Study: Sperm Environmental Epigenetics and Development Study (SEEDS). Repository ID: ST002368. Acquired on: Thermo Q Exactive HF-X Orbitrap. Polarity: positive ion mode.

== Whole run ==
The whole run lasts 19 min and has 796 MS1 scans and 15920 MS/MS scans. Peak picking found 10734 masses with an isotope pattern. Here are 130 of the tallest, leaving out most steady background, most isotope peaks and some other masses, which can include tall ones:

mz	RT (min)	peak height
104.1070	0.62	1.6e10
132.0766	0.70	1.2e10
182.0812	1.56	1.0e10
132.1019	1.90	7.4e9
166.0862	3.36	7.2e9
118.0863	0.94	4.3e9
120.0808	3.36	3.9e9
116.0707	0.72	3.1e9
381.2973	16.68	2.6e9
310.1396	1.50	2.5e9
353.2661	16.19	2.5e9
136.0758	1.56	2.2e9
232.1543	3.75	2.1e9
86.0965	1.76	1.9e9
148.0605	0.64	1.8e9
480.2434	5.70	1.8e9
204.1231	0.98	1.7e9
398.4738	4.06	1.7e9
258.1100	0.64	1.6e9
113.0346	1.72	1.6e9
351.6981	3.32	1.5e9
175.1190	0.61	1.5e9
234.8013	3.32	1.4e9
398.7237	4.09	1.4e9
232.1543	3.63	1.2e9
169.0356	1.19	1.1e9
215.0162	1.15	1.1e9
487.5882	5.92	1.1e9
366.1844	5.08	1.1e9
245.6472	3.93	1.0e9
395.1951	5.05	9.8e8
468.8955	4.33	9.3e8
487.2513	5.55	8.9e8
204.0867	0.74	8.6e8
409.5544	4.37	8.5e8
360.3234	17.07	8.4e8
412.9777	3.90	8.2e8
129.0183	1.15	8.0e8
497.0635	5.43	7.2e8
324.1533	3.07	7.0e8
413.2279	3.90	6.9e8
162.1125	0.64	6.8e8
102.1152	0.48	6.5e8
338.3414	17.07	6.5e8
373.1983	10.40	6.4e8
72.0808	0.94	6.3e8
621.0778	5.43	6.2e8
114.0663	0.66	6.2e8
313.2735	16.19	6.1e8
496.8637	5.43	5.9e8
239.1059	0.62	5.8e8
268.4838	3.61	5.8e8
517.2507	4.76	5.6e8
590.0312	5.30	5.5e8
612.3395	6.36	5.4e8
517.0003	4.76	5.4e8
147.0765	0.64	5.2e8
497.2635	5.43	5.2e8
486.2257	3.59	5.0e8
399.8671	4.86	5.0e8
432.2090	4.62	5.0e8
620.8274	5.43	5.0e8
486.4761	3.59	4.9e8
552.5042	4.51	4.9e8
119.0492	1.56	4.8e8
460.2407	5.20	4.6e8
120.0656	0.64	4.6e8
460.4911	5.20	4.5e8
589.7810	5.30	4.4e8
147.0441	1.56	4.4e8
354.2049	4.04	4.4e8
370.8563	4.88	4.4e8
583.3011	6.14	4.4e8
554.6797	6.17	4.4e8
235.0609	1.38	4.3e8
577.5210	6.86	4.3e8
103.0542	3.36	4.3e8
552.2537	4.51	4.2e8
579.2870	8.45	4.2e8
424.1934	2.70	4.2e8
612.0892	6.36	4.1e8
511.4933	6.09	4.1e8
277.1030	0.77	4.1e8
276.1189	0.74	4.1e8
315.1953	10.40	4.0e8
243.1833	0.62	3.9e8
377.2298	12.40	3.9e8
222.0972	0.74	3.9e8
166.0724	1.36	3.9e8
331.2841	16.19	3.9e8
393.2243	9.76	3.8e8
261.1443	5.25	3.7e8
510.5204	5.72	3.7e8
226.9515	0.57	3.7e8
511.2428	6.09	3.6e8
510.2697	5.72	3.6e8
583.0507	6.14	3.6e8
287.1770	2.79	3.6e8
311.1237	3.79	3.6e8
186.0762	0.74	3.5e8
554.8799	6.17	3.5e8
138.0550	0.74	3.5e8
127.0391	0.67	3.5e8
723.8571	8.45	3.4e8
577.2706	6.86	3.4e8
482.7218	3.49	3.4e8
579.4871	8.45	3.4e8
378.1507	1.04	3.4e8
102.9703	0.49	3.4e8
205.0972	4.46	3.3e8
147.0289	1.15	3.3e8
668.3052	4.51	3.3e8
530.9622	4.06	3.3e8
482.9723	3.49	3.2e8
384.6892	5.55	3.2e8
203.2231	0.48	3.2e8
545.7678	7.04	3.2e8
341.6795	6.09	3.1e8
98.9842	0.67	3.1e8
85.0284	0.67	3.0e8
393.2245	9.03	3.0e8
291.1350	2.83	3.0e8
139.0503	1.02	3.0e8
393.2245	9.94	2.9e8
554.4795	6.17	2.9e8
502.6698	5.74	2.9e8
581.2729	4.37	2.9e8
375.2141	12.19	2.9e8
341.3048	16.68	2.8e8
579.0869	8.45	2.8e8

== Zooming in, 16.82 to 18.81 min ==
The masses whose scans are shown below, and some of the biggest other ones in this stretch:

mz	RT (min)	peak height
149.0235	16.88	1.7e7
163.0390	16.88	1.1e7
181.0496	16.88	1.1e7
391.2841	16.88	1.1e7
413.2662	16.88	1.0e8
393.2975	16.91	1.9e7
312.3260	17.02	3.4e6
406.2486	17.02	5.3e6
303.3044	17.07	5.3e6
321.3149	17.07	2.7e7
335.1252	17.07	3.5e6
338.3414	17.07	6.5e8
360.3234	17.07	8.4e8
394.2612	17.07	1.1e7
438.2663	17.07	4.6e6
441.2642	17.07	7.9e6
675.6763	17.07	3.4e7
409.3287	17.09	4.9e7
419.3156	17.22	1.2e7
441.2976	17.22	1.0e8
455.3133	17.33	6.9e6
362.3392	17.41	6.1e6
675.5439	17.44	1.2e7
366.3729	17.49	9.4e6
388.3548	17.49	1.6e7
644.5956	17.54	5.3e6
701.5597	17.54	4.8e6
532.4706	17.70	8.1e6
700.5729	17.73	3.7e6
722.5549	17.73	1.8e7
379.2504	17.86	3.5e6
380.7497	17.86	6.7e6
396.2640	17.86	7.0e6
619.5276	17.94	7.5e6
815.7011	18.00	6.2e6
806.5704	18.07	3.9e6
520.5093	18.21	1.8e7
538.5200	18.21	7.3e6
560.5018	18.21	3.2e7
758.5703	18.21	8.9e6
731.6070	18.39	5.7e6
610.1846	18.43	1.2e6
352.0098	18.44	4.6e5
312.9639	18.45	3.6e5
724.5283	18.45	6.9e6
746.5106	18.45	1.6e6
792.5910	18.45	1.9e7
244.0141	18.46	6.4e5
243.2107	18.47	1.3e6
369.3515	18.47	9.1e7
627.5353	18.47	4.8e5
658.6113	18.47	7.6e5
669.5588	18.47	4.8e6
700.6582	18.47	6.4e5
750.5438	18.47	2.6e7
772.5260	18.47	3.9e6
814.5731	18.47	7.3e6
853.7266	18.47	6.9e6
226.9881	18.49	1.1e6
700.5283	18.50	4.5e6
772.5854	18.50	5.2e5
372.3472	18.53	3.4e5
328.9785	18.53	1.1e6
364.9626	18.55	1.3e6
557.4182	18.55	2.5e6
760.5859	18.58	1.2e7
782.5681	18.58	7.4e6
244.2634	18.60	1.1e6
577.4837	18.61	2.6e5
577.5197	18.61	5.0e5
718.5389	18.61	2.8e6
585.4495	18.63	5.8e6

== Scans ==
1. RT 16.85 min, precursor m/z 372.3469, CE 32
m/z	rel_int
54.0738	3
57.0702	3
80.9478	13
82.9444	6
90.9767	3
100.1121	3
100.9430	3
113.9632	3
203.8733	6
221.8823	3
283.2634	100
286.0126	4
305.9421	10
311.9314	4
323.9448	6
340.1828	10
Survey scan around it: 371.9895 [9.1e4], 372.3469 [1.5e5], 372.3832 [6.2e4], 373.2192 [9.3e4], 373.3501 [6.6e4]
[M]+ of C22H46NO3; a weak lead is 2-hexadecanoyloxyethyl-(2-hydroxyethyl)-dimethylazanium, CCCCCCCCCCCCCCCC(=O)OCC[N+](C)(C)CCO or something close to it. The spectrum may be mixed.
Peaks: 283.2634 C18H35O2+ (C4H11NO lost)

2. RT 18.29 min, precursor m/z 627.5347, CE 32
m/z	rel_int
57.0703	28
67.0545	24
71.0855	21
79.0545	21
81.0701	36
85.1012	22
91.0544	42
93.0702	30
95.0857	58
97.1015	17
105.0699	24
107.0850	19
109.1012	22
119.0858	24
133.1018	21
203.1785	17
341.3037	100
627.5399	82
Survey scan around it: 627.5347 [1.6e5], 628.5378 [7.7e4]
Low-mass fragments fit 133.1018 C10H13+, 119.0858 C9H11+, 109.1012 C8H13+, 105.0699 C8H9+, 97.1015 C7H13+, 95.0857 C7H11+, 93.0702 C7H9+, 91.0544 C7H7+, 85.1012 C6H13+, 81.0701 C6H9+, 79.0545 C6H7+, 71.0855 C5H11+, 67.0545 C5H7+, 57.0703 C4H9+. Commonly read as 91.0544 (benzyl or tropylium), though other structures fit.

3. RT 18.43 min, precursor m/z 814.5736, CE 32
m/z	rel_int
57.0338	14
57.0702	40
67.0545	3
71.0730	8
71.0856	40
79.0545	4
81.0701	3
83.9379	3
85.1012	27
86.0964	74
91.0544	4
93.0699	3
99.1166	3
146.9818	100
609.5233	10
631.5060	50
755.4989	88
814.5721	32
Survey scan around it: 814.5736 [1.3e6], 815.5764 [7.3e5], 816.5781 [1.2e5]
Likely the lipid PC O-38:6 (C46H82NO7P, [M+Na]+).
Peaks: 57.0338 C3H5O+; 57.0702 C4H9+; 71.0856 C5H11+; 85.1012 C6H13+; 86.0964 C5H12N+; 146.9818 C2H5NaO4P+; 755.4989 C43H73NaO7P+ (C3H9N lost); 814.5721 C46H82NNaO7P+ (precursor)

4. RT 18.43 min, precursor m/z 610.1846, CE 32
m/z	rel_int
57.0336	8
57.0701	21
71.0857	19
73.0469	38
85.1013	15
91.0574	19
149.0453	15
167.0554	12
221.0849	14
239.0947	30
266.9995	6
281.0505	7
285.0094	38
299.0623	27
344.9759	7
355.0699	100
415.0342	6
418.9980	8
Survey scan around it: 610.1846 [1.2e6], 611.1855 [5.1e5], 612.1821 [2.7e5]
Likely siloxane background ion.

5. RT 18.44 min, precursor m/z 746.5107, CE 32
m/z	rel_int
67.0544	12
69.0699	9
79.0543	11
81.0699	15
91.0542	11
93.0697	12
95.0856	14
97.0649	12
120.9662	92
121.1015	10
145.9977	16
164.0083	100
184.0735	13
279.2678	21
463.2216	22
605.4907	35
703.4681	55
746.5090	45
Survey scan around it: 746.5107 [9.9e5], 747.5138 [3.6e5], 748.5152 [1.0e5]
Best ion formula, uncertain: C41H74NNaO7P+. Likely class: Glycerophospholipids.
Peaks: 67.0544 C5H7+; 69.0699 C5H9+; 79.0543 C6H7+; 81.0699 C6H9+; 91.0542 C7H7+; 93.0697 C7H9+; 95.0856 C7H11+; 97.0649 C6H9O+; 121.1015 C9H13+; 145.9977 C2H6NNaO3P+; 164.0083 C2H8NNaO4P+; 279.2678 C19H35O+; 463.2216 C23H37NaO6P+; 605.4907 C39H66NaO3+; 703.4681 C39H69NaO7P+ (C2H5N lost); 746.5090 C41H74NNaO7P+ (precursor)

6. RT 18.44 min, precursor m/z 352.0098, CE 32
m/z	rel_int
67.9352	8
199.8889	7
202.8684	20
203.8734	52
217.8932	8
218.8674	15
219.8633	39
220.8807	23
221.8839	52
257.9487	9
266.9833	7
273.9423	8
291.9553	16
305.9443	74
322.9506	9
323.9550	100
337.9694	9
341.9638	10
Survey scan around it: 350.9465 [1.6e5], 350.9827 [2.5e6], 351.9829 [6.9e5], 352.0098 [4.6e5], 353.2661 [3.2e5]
Likely inorganic or metal-containing ion. The spectrum may be mixed.

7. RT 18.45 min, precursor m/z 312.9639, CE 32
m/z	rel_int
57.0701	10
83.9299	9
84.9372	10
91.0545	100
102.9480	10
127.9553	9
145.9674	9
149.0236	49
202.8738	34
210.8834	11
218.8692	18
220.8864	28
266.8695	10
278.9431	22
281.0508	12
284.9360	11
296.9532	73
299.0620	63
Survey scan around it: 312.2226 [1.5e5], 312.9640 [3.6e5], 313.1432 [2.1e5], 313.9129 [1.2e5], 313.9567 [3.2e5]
Low-mass fragments fit 91.0545 C7H7+, 57.0701 C4H9+. Commonly read as 91.0545 (benzyl or tropylium), though other structures fit. The spectrum may be mixed.

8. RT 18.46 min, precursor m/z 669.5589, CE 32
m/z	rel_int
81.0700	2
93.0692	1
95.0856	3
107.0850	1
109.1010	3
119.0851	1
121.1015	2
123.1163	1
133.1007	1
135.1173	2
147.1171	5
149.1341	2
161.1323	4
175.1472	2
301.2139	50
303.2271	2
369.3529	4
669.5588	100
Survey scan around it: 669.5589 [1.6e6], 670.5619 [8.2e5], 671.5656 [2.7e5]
Tentatively the lipid CE 18:3 (C45H74O2, [M+Na]+).
Peaks: 81.0700 C6H9+; 95.0856 C7H11+; 109.1010 C8H13+; 135.1173 C10H15+; 147.1171 C11H15+; 161.1323 C12H17+; 301.2139 C18H30NaO2+; 369.3529 C27H45+; 669.5588 C45H74NaO2+ (precursor)

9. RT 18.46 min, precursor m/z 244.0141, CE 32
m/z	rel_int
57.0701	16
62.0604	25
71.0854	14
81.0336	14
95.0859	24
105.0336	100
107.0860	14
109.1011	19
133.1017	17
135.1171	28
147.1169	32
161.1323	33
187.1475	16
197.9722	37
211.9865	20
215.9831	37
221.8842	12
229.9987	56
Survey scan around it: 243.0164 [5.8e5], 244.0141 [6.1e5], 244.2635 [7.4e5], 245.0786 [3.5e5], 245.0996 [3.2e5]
Mass differences fit C2H4 to 215.9831, C2H6O to 197.9722. Low-mass fragments fit 62.0604 C2H8NO+. The spectrum may be mixed.

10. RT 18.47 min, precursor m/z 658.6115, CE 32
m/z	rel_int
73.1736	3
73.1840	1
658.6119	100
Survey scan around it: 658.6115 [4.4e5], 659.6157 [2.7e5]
Best ion formula, uncertain: C41H81NNaO3+. This ion alone may not settle the call.

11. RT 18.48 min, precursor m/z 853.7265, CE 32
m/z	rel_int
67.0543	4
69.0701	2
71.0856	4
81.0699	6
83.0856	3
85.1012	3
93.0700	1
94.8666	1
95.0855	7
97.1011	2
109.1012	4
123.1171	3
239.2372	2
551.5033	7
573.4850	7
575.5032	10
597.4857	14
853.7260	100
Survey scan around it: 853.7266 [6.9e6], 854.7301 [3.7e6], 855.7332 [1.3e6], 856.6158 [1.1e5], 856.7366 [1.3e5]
Best ion formula, uncertain: C53H98NaO6+.
Peaks: 67.0543 C5H7+; 69.0701 C5H9+; 71.0856 C5H11+; 81.0699 C6H9+; 83.0856 C6H11+; 85.1012 C6H13+; 93.0700 C7H9+; 95.0855 C7H11+; 97.1011 C7H13+; 109.1012 C8H13+; 123.1171 C9H15+; 239.2372 C16H31O+; 573.4850 C35H66NaO4+; 597.4857 C37H66NaO4+; 853.7260 C53H98NaO6+ (precursor)

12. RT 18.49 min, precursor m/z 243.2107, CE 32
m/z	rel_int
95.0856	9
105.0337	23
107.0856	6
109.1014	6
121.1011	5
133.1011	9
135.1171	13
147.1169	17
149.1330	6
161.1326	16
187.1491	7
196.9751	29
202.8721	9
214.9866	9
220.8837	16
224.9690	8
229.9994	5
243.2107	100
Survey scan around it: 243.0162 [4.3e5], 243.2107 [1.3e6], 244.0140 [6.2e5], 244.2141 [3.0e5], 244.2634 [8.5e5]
Composition C18H27+; not identified further. This scan alone may not settle the call.
Peaks: 95.0856 C7H11+; 107.0856 C8H11+; 109.1014 C8H13+; 121.1011 C9H13+; 133.1011 C10H13+; 135.1171 C10H15+; 147.1169 C11H15+ (C7H12 lost); 149.1330 C11H17+ (C7H10 lost); 161.1326 C12H17+ (C6H10 lost); 187.1491 C14H19+ (C4H8 lost); 243.2107 C18H27+ (precursor)

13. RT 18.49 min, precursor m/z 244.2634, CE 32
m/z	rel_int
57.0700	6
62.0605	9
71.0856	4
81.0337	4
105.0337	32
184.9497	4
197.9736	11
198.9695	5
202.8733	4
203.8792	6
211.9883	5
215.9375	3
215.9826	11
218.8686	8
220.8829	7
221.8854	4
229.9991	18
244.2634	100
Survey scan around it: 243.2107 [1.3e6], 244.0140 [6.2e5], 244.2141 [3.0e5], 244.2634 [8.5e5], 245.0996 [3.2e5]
Ion C15H34NO+, likely [M+H]+ of C15H33NO; structure open. The spectrum may be mixed.

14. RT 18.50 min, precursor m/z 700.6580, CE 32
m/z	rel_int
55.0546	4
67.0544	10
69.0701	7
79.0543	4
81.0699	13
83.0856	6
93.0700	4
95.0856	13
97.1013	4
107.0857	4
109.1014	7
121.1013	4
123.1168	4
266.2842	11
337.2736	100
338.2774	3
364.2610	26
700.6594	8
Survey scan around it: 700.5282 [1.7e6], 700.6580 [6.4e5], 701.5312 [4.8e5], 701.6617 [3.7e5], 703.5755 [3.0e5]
Candidate ion formulas, none certain: C46H86NO3+, score 0.23. Low-mass fragments fit 109.1014 C8H13+, 95.0856 C7H11+, 83.0856 C6H11+, 81.0699 C6H9+, 69.0701 C5H9+, 67.0544 C5H7+. The spectrum may be mixed.

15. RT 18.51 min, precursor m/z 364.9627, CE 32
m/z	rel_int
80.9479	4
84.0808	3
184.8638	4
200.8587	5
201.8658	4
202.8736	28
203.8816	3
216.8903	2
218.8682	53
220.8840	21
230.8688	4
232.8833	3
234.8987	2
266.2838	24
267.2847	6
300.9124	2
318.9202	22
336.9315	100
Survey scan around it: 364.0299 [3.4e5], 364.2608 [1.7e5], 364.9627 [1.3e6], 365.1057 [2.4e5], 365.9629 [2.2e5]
Likely inorganic or metal-containing ion.

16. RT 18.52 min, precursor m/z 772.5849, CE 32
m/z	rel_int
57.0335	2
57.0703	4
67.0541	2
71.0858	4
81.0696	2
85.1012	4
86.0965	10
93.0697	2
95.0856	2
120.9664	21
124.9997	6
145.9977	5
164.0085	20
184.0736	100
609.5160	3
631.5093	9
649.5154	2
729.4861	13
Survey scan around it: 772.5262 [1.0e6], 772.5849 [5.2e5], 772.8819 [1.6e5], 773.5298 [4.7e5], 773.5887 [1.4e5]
Best ion formula, uncertain: C43H83NO8P+. This spectrum alone may not be enough to confirm it. The spectrum may be mixed.
Peaks: 57.0703 C4H9+; 86.0965 C5H12N+; 124.9997 C2H6O4P+; 184.0736 C5H15NO4P+

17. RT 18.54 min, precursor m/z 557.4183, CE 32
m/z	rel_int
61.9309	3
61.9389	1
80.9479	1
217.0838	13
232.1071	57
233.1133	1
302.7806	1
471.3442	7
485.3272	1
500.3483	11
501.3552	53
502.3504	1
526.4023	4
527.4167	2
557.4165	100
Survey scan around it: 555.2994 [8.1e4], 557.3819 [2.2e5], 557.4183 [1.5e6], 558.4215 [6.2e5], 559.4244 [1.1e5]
Candidate ion formulas, none certain: C33H58NaO5+, score 0.11. Mass differences fit C4H8 to 501.3552.

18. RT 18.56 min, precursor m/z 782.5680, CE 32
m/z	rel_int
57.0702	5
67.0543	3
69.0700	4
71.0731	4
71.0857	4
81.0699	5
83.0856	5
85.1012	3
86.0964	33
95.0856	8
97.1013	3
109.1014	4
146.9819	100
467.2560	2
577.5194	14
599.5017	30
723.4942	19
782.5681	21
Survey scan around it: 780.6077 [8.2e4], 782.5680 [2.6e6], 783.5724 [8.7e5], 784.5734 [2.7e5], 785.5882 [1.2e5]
Composition C42H82NNaO8P+; not identified further. Likely class: Glycerophospholipids.
Peaks: 57.0702 C4H9+; 69.0700 C5H9+; 71.0857 C5H11+; 81.0699 C6H9+; 83.0856 C6H11+; 86.0964 C5H12N+; 95.0856 C7H11+; 109.1014 C8H13+; 146.9819 C2H5NaO4P+; 577.5194 C37H69O4+; 599.5017 C37H68NaO4+; 723.4942 C39H73NaO8P+ (C3H9N lost); 782.5681 C42H82NNaO8P+ (precursor)

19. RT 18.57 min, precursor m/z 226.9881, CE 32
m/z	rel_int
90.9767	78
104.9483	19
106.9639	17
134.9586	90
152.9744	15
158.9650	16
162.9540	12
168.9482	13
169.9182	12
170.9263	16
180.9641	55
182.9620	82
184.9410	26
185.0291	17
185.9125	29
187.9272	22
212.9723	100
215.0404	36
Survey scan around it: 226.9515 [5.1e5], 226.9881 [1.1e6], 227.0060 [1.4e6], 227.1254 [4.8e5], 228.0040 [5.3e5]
Likely inorganic or metal-containing ion. The spectrum may be mixed.

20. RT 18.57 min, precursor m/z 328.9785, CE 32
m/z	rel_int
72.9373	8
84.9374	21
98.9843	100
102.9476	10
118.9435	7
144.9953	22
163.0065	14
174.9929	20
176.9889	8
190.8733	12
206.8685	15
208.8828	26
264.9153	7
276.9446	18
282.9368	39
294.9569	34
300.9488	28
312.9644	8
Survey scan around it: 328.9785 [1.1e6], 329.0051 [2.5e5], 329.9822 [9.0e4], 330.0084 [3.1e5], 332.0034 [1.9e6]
Likely inorganic or metal-containing ion.

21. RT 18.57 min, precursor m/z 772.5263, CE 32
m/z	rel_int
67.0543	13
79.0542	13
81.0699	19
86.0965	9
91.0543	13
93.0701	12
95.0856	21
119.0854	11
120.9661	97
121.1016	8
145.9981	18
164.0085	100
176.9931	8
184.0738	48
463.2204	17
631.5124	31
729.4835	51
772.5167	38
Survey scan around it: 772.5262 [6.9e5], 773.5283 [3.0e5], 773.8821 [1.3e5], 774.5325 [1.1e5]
Best ion formula, uncertain: C43H76NNaO7P+. Likely class: Glycerophospholipids.
Peaks: 67.0543 C5H7+; 79.0542 C6H7+; 81.0699 C6H9+; 86.0965 C5H12N+; 91.0543 C7H7+; 93.0701 C7H9+; 95.0856 C7H11+; 119.0854 C9H11+; 121.1016 C9H13+; 145.9981 C2H6NNaO3P+; 164.0085 C2H8NNaO4P+; 176.9931 C3H7NaO5P+; 729.4835 C41H71NaO7P+ (C2H5N lost)

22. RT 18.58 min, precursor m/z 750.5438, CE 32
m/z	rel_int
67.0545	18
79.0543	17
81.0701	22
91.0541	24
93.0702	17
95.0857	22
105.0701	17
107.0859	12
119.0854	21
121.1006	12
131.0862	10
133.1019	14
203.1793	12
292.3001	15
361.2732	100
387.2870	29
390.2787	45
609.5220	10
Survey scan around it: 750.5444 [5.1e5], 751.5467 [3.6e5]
Lipid PE O-38:6 (C43H76NO7P, [M+H]+); chains and positions are not fixed.
Peaks: 67.0545 C5H7+; 79.0543 C6H7+; 81.0701 C6H9+; 91.0541 C7H7+; 93.0702 C7H9+; 95.0857 C7H11+; 105.0701 C8H9+; 107.0859 C8H11+; 119.0854 C9H11+; 121.1006 C9H13+; 131.0862 C10H11+; 133.1019 C10H13+; 203.1793 C15H23+; 292.3001 C20H38N+; 361.2732 C23H37O3+; 390.2787 C27H36NO+

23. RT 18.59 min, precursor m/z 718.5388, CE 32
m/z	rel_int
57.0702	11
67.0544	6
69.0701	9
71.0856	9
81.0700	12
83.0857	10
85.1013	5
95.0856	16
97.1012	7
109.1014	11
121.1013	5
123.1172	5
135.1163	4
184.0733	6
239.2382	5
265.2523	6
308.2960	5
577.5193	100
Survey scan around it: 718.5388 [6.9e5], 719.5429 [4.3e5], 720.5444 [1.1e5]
Composition C39H77NO8P+; not identified further. Likely class: Glycerophospholipids.
Peaks: 57.0702 C4H9+; 67.0544 C5H7+; 69.0701 C5H9+; 71.0856 C5H11+; 81.0700 C6H9+; 83.0857 C6H11+; 85.1013 C6H13+; 95.0856 C7H11+; 97.1012 C7H13+; 109.1014 C8H13+; 121.1013 C9H13+; 123.1172 C9H15+; 135.1163 C10H15+; 184.0733 C5H15NO4P+; 265.2523 C18H33O+; 308.2960 C20H38NO+; 577.5193 C37H69O4+

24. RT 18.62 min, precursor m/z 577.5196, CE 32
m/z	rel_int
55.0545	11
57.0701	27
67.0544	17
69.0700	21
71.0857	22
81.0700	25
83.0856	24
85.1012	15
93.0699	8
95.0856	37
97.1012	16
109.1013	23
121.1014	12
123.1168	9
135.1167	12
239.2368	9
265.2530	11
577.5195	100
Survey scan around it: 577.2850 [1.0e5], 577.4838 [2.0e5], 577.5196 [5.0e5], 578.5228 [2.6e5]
Elutes with scan 18, which has this ion among its fragments, so it may be a piece formed before the scan. From this scan alone: Composition C37H69O4+; not identified further. Likely class: Glycerolipids.
Peaks: 55.0545 C4H7+; 57.0701 C4H9+; 67.0544 C5H7+; 69.0700 C5H9+; 71.0857 C5H11+; 81.0700 C6H9+; 83.0856 C6H11+; 85.1012 C6H13+; 93.0699 C7H9+; 95.0856 C7H11+; 97.1012 C7H13+; 109.1013 C8H13+; 121.1014 C9H13+; 123.1168 C9H15+; 135.1167 C10H15+; 239.2368 C16H31O+; 265.2530 C18H33O+; 577.5195 C37H69O4+ (precursor)

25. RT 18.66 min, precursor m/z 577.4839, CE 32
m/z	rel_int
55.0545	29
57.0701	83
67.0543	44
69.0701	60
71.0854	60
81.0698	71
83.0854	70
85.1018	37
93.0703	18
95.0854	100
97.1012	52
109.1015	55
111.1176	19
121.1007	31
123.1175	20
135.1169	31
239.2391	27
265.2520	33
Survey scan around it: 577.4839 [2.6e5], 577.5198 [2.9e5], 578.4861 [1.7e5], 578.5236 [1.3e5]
Best ion formula, uncertain: C36H65O5+. The spectrum may be mixed.
Peaks: 55.0545 C4H7+; 57.0701 C4H9+; 67.0543 C5H7+; 69.0701 C5H9+; 71.0854 C5H11+; 81.0698 C6H9+; 83.0854 C6H11+; 85.1018 C6H13+; 93.0703 C7H9+; 95.0854 C7H11+; 97.1012 C7H13+; 109.1015 C8H13+; 111.1176 C8H15+; 121.1007 C9H13+; 123.1175 C9H15+; 135.1169 C10H15+; 265.2520 C18H33O+

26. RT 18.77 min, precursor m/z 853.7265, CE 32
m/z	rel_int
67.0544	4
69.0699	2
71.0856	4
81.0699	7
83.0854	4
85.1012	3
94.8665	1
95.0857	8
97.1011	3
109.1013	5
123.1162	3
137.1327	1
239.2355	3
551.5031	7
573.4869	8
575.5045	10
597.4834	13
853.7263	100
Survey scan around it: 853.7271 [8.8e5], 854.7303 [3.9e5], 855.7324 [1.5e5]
Best ion formula, uncertain: C53H98NaO6+. Likely class: Glycerolipids.
Peaks: 67.0544 C5H7+; 69.0699 C5H9+; 71.0856 C5H11+; 81.0699 C6H9+; 83.0854 C6H11+; 85.1012 C6H13+; 95.0857 C7H11+; 97.1011 C7H13+; 109.1013 C8H13+; 123.1162 C9H15+; 137.1327 C10H17+; 575.5045 C37H67O4+; 853.7263 C53H98NaO6+ (precursor)

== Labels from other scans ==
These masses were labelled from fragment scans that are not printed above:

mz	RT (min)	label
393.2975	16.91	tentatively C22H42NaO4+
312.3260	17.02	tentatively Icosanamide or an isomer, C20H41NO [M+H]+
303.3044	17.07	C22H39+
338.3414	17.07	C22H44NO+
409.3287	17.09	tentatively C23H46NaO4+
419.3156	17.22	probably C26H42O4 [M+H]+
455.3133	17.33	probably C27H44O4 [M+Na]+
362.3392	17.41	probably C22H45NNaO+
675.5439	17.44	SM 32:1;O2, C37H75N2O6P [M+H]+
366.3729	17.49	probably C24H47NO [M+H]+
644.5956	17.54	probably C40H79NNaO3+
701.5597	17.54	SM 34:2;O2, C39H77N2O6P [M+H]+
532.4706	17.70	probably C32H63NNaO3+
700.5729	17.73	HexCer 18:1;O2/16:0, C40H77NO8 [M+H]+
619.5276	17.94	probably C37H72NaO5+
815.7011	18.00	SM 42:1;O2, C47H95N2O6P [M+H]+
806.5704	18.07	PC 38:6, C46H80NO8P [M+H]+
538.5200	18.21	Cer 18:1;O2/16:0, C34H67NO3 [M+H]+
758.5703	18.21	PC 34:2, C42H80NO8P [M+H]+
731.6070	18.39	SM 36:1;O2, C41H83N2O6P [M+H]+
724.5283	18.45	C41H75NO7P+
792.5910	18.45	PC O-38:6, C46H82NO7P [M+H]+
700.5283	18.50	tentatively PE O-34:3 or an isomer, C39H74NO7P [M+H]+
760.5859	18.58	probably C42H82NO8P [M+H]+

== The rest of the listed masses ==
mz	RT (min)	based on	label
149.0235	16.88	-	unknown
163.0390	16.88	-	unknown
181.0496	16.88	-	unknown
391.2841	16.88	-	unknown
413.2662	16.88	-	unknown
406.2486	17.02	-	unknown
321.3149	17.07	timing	probably [M+H-NH3]+ of the molecule that gives 338.3414 (C22H43NO)
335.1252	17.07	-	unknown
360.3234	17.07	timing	probably [M+Na]+ of the molecule that gives 338.3414 (C22H43NO)
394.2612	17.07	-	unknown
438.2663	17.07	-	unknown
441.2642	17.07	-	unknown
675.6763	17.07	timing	probably [2M+H]+ of the molecule that gives 338.3414 (C22H43NO)
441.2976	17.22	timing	probably [M+Na]+ of the molecule that gives 419.3156 (C26H42O4)
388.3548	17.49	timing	probably [M+Na]+ of the molecule that gives 366.3729 (C24H47NO)
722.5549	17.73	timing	probably [M+Na]+ of the molecule that gives 700.5729 (HexCer 18:1;O2/16:0)
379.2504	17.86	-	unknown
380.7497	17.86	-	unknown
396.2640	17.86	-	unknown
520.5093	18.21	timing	probably [M+H-H2O]+ of the molecule that gives 538.5200 (Cer 18:1;O2/16:0)
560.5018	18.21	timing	probably [M+Na]+ of the molecule that gives 538.5200 (Cer 18:1;O2/16:0)
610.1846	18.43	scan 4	probably a siloxane background ion
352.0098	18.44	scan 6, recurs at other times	probably an inorganic or metal-containing ion (perhaps background, or a peak's tail)
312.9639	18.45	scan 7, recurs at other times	unknown (perhaps background, or a peak's tail)
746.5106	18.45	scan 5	tentatively C41H74NNaO7P+
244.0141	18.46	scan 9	unknown
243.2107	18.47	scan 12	probably C18H27+
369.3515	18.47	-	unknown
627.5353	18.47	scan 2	unknown
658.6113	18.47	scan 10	tentatively C41H81NNaO3+
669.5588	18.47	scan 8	tentatively CE 18:3, C45H74O2 [M+Na]+
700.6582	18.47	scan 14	unknown
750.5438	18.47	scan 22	PE O-38:6, C43H76NO7P [M+H]+
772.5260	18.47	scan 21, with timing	probably [M+Na]+ of the molecule that gives 750.5438 (PE O-38:6)
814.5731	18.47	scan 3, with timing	probably [M+Na]+ of the molecule that gives 792.5910 (PC O-38:6)
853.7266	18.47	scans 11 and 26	tentatively C53H98NaO6+
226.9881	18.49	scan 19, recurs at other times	probably an inorganic or metal-containing ion (perhaps background, or a peak's tail)
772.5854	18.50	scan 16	tentatively C43H83NO8P+ (the spectrum may be mixed)
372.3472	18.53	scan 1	tentatively 2-hexadecanoyloxyethyl-(2-hydroxyethyl)-dimethylazanium or an isomer, C22H46NO3 [M]+ (the spectrum may be mixed)
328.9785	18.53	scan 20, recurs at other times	probably an inorganic or metal-containing ion (perhaps background, or a peak's tail)
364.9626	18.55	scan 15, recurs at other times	probably an inorganic or metal-containing ion (perhaps background, or a peak's tail)
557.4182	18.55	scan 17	unknown
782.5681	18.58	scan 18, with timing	probably [M+Na]+ of the molecule that gives 760.5859 (C42H82NO8P)
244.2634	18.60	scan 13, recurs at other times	probably C15H33NO [M+H]+ (the spectrum may be mixed) (perhaps background, or a peak's tail)
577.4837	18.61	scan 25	tentatively C36H65O5+ (the spectrum may be mixed)
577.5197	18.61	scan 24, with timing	C37H69O4+, probably an in-source fragment of the molecule that gives 718.5389 (C39H77NO8P+)
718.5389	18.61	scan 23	C39H77NO8P+
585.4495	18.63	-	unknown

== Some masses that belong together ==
- At 17.07 min, 4 masses probably come from one molecule, C22H43NO: 338.3414 [M+H]+, 360.3234 [M+Na]+, 675.6763 [2M+H]+ and 321.3149 [M+H-NH3]+.
- At 17.22 min, 2 masses probably come from one molecule, C26H42O4: 419.3156 [M+H]+ and 441.2976 [M+Na]+.
- At 17.49 min, 2 masses probably come from one molecule, C24H47NO: 366.3729 [M+H]+ and 388.3548 [M+Na]+.
- At 17.73 min, 2 masses probably come from one molecule, HexCer 18:1;O2/16:0 (C40H77NO8): 700.5729 [M+H]+ and 722.5549 [M+Na]+.
- At 18.21 min, 3 masses probably come from one molecule, Cer 18:1;O2/16:0 (C34H67NO3): 538.5200 [M+H]+, 560.5018 [M+Na]+ and 520.5093 [M+H-H2O]+.
- At 18.45 min, 2 masses probably come from one molecule, PC O-38:6 (C46H82NO7P): 792.5910 [M+H]+ and 814.5731 [M+Na]+.
- At 18.47 min, 2 masses probably come from one molecule, PE O-38:6 (C43H76NO7P): 750.5438 [M+H]+ and 772.5260 [M+Na]+.
- At 18.58 min, 2 masses probably come from one molecule, C42H82NO8P: 760.5859 [M+H]+ and 782.5681 [M+Na]+.